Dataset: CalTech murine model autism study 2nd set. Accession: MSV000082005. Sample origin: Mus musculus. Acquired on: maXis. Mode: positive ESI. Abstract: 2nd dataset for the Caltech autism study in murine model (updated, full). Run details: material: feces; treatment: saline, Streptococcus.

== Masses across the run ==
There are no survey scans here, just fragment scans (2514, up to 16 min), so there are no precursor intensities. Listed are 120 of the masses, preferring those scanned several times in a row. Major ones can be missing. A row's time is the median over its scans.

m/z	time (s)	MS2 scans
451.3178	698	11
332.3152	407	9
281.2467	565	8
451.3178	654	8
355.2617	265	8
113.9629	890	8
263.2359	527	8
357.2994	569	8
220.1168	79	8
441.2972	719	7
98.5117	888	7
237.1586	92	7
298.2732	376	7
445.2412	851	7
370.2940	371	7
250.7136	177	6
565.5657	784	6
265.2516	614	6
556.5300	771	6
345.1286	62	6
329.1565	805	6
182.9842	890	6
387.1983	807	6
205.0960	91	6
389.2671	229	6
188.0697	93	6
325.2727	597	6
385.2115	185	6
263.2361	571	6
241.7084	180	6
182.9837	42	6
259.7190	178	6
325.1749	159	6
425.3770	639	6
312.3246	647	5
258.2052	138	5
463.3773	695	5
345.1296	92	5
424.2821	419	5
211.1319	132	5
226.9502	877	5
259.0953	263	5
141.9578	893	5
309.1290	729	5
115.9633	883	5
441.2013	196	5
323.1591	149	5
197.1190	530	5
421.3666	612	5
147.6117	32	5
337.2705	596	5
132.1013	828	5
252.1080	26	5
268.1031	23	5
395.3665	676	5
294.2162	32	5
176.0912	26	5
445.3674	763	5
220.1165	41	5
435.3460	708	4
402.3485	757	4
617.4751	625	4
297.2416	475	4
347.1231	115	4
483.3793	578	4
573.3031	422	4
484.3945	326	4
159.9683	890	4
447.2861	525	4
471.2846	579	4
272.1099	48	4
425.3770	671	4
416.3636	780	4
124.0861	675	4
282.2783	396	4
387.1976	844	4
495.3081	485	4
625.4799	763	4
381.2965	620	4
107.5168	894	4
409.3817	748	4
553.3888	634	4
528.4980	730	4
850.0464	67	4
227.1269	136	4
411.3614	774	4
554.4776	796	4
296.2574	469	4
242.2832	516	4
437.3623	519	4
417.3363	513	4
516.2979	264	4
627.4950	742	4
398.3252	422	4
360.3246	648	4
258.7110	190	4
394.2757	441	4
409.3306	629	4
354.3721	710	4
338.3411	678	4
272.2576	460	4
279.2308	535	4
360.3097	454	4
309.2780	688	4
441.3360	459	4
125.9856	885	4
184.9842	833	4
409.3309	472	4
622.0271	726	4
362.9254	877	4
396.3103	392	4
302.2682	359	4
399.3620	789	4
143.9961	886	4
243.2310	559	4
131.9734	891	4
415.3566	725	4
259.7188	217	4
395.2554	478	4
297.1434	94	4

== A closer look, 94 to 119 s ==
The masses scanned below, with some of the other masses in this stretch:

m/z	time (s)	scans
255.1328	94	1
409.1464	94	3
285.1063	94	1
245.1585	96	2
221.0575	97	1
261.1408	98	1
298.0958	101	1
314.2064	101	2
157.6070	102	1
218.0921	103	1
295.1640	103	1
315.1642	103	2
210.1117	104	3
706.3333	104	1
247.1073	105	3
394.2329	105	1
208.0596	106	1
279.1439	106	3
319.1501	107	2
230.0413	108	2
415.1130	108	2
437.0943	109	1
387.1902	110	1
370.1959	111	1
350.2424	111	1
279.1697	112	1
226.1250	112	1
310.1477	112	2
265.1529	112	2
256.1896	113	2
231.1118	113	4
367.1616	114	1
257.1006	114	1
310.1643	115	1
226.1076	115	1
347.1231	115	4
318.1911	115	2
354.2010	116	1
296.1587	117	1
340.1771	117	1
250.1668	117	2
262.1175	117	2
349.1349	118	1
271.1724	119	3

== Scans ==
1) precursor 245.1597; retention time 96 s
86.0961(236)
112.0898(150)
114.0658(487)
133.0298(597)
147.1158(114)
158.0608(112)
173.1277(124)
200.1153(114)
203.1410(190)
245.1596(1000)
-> The ion is C10H21N4O3+. This scan alone may not settle the call.

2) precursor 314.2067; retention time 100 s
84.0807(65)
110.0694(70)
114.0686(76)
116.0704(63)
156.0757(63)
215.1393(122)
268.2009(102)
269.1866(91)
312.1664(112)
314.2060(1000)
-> Ion formula probably C15H28N3O4+. Another ion of the same compound would help confirm this.

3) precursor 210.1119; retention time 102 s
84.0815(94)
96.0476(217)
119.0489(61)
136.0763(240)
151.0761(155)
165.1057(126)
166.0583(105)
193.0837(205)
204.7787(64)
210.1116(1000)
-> The ion is C11H16NO3+.

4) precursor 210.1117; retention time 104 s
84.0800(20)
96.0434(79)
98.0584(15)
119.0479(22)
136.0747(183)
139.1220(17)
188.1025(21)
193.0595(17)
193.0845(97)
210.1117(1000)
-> Ion C11H16NO3+, likely [M+H]+ of C11H15NO3; structure open.
Structure candidates for C11H15NO3 [M+H]+, most likely first:
  Tyrosine ethyl ester, CCOC(=O)C(N)Cc1ccc(O)cc1, p=26%
  not listed, p=74%
Peak formulas, by exact mass:
  210.1117 C11H16NO3+ (precursor)
  193.0845 C11H13O3+
  136.0747 C8H10NO+
  119.0479 C8H7O+
  96.0434 C5H6NO+
  84.0800 C5H10N+

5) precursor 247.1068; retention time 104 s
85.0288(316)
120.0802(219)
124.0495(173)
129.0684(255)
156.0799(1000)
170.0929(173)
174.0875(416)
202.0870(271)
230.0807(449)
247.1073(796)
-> The ion is C13H15N2O3+.

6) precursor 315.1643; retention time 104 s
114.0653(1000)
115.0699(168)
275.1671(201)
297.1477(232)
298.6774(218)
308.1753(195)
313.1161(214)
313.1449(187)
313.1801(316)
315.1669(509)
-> Low-mass fragments fit 114.0653 C4H8N3O+. Formula: undetermined. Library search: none.

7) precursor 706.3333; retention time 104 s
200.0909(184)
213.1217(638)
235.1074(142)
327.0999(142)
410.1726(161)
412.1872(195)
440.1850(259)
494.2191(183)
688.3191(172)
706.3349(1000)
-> Neutral losses: H2O to 688.3191. Formula: undetermined. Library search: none.

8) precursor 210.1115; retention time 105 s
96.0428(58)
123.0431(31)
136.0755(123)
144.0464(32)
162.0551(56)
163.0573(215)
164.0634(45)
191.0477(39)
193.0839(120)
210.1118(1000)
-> Ion C11H16NO3+, likely [M+H]+ of C11H15NO3; structure open.

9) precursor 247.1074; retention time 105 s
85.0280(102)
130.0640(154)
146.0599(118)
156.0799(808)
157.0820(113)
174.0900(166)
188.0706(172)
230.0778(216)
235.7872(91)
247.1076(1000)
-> The ion is C13H15N2O3+. This scan alone may not settle the call.
Peak formulas, by exact mass:
  247.1076 C13H15N2O3+ (precursor)
  188.0706 C11H10NO2+
  174.0900 C11H12NO+
  156.0799 C11H10N+
  146.0599 C9H8NO+
  130.0640 C9H8N+
  85.0280 C4H5O2+

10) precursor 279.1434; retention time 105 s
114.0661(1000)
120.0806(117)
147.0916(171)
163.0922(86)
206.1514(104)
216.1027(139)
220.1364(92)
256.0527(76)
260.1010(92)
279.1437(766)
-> Low-mass fragments fit 147.0916 C9H11N2+, 120.0806 C8H10N+. Formula: undetermined. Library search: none.

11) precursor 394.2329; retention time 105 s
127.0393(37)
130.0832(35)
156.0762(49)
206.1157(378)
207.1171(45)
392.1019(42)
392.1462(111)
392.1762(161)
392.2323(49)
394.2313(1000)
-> Ion formula probably C20H32N3O5+.
Peak formulas, by exact mass:
  394.2313 C20H32N3O5+ (precursor)
  206.1157 C12H16NO2+
  156.0762 C6H10N3O2+
  127.0393 C6H7O3+

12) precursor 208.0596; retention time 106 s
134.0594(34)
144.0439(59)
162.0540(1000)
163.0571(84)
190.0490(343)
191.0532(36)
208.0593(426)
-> The ion is C10H10NO4+.
Peak formulas, by exact mass:
  208.0593 C10H10NO4+ (precursor)
  190.0490 C10H8NO3+
  162.0540 C9H8NO2+
  144.0439 C9H6NO+

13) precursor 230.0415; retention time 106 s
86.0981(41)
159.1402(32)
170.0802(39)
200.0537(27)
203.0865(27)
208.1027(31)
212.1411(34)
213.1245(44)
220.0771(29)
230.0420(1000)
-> The ion is C10H9NNaO4+. Another ion of the same compound would help confirm this.

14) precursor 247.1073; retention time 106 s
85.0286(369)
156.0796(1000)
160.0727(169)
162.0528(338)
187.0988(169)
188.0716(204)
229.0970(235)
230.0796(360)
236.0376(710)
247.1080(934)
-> Neutral losses: NH3 to 230.0796, H2O to 229.0970. Low-mass fragments fit 156.0796 C11H10N+, 85.0286 C4H5O2+. Formula: undetermined. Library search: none.

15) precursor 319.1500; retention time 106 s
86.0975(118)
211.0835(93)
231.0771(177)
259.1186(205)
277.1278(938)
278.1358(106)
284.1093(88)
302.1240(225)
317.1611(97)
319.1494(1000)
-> Ion formula probably C14H19N6O3+. This scan alone may not settle the call.
Peak formulas, by exact mass:
  319.1494 C14H19N6O3+ (precursor)
  302.1240 C14H16N5O3+
  278.1358 C13H18N4O3+•
  277.1278 C13H17N4O3+
  259.1186 C13H15N4O2+

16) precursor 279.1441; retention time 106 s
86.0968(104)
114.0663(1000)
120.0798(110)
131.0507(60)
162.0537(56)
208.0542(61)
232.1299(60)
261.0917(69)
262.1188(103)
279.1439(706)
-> Ion formula probably C13H19N4O3+.
Peak formulas, by exact mass:
  279.1439 C13H19N4O3+ (precursor)
  162.0537 C9H8NO2+
  120.0798 C8H10N+
  114.0663 C4H8N3O+
  86.0968 C5H12N+

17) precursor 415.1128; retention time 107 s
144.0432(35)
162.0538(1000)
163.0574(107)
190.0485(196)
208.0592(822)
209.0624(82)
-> The ion is C20H19N2O8+.
Peak formulas, by exact mass:
  208.0592 C10H10NO4+
  190.0485 C10H8NO3+
  162.0538 C9H8NO2+

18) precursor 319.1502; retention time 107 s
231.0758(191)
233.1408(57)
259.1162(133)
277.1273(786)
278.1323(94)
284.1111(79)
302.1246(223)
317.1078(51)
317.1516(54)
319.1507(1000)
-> Tentative formulas, best first: C13H23N2O7+, score 0.51. Assuming C13H23N2O7+: peaks explained: 284.1111 C13H18NO6+, 277.1273 C12H21O7+, 259.1162 C12H19O6+, 231.0758 C12H11N2O3+. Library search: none.

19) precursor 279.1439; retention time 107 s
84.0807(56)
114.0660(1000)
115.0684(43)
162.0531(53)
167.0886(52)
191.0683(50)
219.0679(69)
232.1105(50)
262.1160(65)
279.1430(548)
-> Ion formula probably C13H19N4O3+.
Peak formulas, by exact mass:
  279.1430 C13H19N4O3+ (precursor)
  114.0660 C4H8N3O+
  84.0807 C5H10N+

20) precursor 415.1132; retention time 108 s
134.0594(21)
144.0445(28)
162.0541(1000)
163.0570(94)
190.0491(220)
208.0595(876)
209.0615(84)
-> The ion is C20H19N2O8+.
Peak formulas, by exact mass:
  208.0595 C10H10NO4+
  190.0491 C10H8NO3+
  162.0541 C9H8NO2+

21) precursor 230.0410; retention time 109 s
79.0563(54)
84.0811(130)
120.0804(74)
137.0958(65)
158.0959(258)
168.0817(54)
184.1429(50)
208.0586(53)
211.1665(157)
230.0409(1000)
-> Ion formula probably C10H9NNaO4+. Another ion of the same compound would help confirm this.

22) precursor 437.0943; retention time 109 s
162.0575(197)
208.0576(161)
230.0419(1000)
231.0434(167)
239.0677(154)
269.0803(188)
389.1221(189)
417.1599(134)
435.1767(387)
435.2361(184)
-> Ion formula probably C20H18N2NaO8+. This scan alone may not settle the call.
Peak formulas, by exact mass:
  269.0803 C16H13O4+
  239.0677 C13H12NaO3+
  230.0419 C10H9NNaO4+
  208.0576 C8H11NNaO4+

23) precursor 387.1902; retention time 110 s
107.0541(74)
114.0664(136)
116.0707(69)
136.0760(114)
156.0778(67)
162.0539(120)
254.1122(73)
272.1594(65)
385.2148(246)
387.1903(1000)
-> Low-mass fragments fit 116.0707 C5H10NO2+. Formula: undetermined. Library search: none.

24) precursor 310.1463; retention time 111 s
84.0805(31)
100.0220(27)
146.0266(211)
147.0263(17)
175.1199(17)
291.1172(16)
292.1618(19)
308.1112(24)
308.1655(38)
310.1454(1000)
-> Low-mass fragments fit 84.0805 C5H10N+. Tentative formulas, best first: C16H24NO3S+, score 0.48. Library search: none.

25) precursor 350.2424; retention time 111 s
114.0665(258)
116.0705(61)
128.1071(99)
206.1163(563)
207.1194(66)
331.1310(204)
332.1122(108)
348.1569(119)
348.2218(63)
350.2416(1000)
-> Low-mass fragments fit 116.0705 C5H10NO2+. Formula: undetermined. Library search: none.

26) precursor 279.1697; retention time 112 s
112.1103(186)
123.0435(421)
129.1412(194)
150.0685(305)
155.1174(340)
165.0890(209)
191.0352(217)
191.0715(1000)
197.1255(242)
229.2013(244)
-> Ion formula probably C15H23N2O3+.

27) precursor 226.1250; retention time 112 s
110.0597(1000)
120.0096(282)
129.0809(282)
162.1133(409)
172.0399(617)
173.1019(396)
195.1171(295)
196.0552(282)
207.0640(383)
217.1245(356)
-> Low-mass fragments fit 173.1019 C6H13N4O2+, 110.0597 C6H8NO+. Formula: undetermined. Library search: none.

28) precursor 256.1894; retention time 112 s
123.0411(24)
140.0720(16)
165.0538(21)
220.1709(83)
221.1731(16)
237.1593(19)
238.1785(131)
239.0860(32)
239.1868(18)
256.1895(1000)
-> Ion formula probably C14H26NO3+.

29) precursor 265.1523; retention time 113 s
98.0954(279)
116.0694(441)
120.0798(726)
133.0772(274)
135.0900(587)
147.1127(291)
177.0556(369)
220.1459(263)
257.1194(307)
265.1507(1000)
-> Low-mass fragments fit 120.0798 C8H10N+, 116.0694 C5H10NO2+, 98.0954 C6H12N+. Possible markers: 120.0798 (phenylalanine immonium). Formula: undetermined. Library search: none.

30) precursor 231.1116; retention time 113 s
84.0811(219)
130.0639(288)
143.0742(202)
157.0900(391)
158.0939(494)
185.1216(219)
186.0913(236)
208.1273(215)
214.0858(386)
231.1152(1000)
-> Low-mass fragments fit 130.0639 C9H8N+, 84.0811 C5H10N+. Possible markers: 130.0639 (indole methylene), 84.0811 (lysine or pipecolate immonium). Formula: undetermined. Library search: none.

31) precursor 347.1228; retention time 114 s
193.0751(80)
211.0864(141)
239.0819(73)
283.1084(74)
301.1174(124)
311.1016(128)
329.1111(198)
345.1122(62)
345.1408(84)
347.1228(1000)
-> Ion C17H19N2O6+, likely [M+H]+ of C17H18N2O6; structure open.
Structure candidates for C17H18N2O6 [M+H]+, most likely first:
  O=C(O)c1cc2c([nH]c3ccccc32)c(C(O)CC(O)C(O)CO)n1 (in silico), p=18%
  not listed, p=82%
Peak formulas, by exact mass:
  347.1228 C17H19N2O6+ (precursor)
  329.1111 C17H17N2O5+
  311.1016 C17H15N2O4+
  301.1174 C16H17N2O4+
  211.0864 C13H11N2O+
  193.0751 C13H9N2+

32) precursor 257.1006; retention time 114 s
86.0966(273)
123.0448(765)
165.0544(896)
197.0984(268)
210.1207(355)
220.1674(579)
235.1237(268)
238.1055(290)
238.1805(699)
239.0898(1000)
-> Neutral losses: H2O to 239.0898. Low-mass fragments fit 86.0966 C5H12N+. Possible markers: 86.0966 (leucine or isoleucine immonium). Formula: undetermined. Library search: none.

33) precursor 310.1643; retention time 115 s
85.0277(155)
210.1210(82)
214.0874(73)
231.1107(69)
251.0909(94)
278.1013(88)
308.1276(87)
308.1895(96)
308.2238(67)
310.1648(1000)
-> Ion formula probably C16H24NO5+.

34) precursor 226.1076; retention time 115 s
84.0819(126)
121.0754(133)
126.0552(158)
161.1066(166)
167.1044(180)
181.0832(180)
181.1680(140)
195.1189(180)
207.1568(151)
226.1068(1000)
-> Ion formula probably C11H16NO4+. This scan alone may not settle the call.

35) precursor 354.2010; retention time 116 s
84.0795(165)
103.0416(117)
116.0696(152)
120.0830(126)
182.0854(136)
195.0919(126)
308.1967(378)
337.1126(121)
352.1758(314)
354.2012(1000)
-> Low-mass fragments fit 116.0696 C5H10NO2+. Formula: undetermined. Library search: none.

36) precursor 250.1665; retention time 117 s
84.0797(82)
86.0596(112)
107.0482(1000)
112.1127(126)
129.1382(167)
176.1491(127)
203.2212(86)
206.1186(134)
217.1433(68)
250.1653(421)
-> Low-mass fragments fit 129.1382 C7H17N2+, 86.0596 C4H8NO+, 84.0797 C5H10N+. Formula: undetermined. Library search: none.

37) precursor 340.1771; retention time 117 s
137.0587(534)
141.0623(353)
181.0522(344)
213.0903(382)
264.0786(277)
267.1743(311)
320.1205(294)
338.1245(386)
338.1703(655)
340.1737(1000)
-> Formula: undetermined. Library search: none.

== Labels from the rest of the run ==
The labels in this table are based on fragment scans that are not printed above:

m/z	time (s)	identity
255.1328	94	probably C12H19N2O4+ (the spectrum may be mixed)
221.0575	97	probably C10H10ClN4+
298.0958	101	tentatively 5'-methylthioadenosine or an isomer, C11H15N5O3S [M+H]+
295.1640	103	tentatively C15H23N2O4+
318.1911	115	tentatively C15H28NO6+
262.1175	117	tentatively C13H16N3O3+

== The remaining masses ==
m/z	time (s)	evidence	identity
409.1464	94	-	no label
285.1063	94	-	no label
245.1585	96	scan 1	probably C10H21N4O3+
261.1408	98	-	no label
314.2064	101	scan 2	tentatively C15H28N3O4+
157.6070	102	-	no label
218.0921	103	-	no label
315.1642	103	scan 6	no label
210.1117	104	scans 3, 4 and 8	probably C11H15NO3 [M+H]+
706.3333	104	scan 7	no label
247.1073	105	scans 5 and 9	probably C13H15N2O3+
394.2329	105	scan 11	tentatively C20H32N3O5+
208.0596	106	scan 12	C10H10NO4+
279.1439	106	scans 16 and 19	tentatively C13H19N4O3+
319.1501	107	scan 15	tentatively C14H19N6O3+
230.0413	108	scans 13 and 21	probably C10H9NNaO4+
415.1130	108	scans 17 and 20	C20H19N2O8+
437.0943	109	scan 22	tentatively C20H18N2NaO8+
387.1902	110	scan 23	no label
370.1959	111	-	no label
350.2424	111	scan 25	no label
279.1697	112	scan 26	tentatively C15H23N2O3+
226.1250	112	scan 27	no label
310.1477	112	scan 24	no label
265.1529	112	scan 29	no label
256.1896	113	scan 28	tentatively C14H26NO3+
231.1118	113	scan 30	no label
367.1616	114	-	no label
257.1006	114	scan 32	no label
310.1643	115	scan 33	tentatively C16H24NO5+
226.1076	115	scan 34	tentatively C11H16NO4+
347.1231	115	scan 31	probably C17H18N2O6 [M+H]+
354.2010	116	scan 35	no label
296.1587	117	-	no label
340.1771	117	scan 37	no label
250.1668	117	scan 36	no label
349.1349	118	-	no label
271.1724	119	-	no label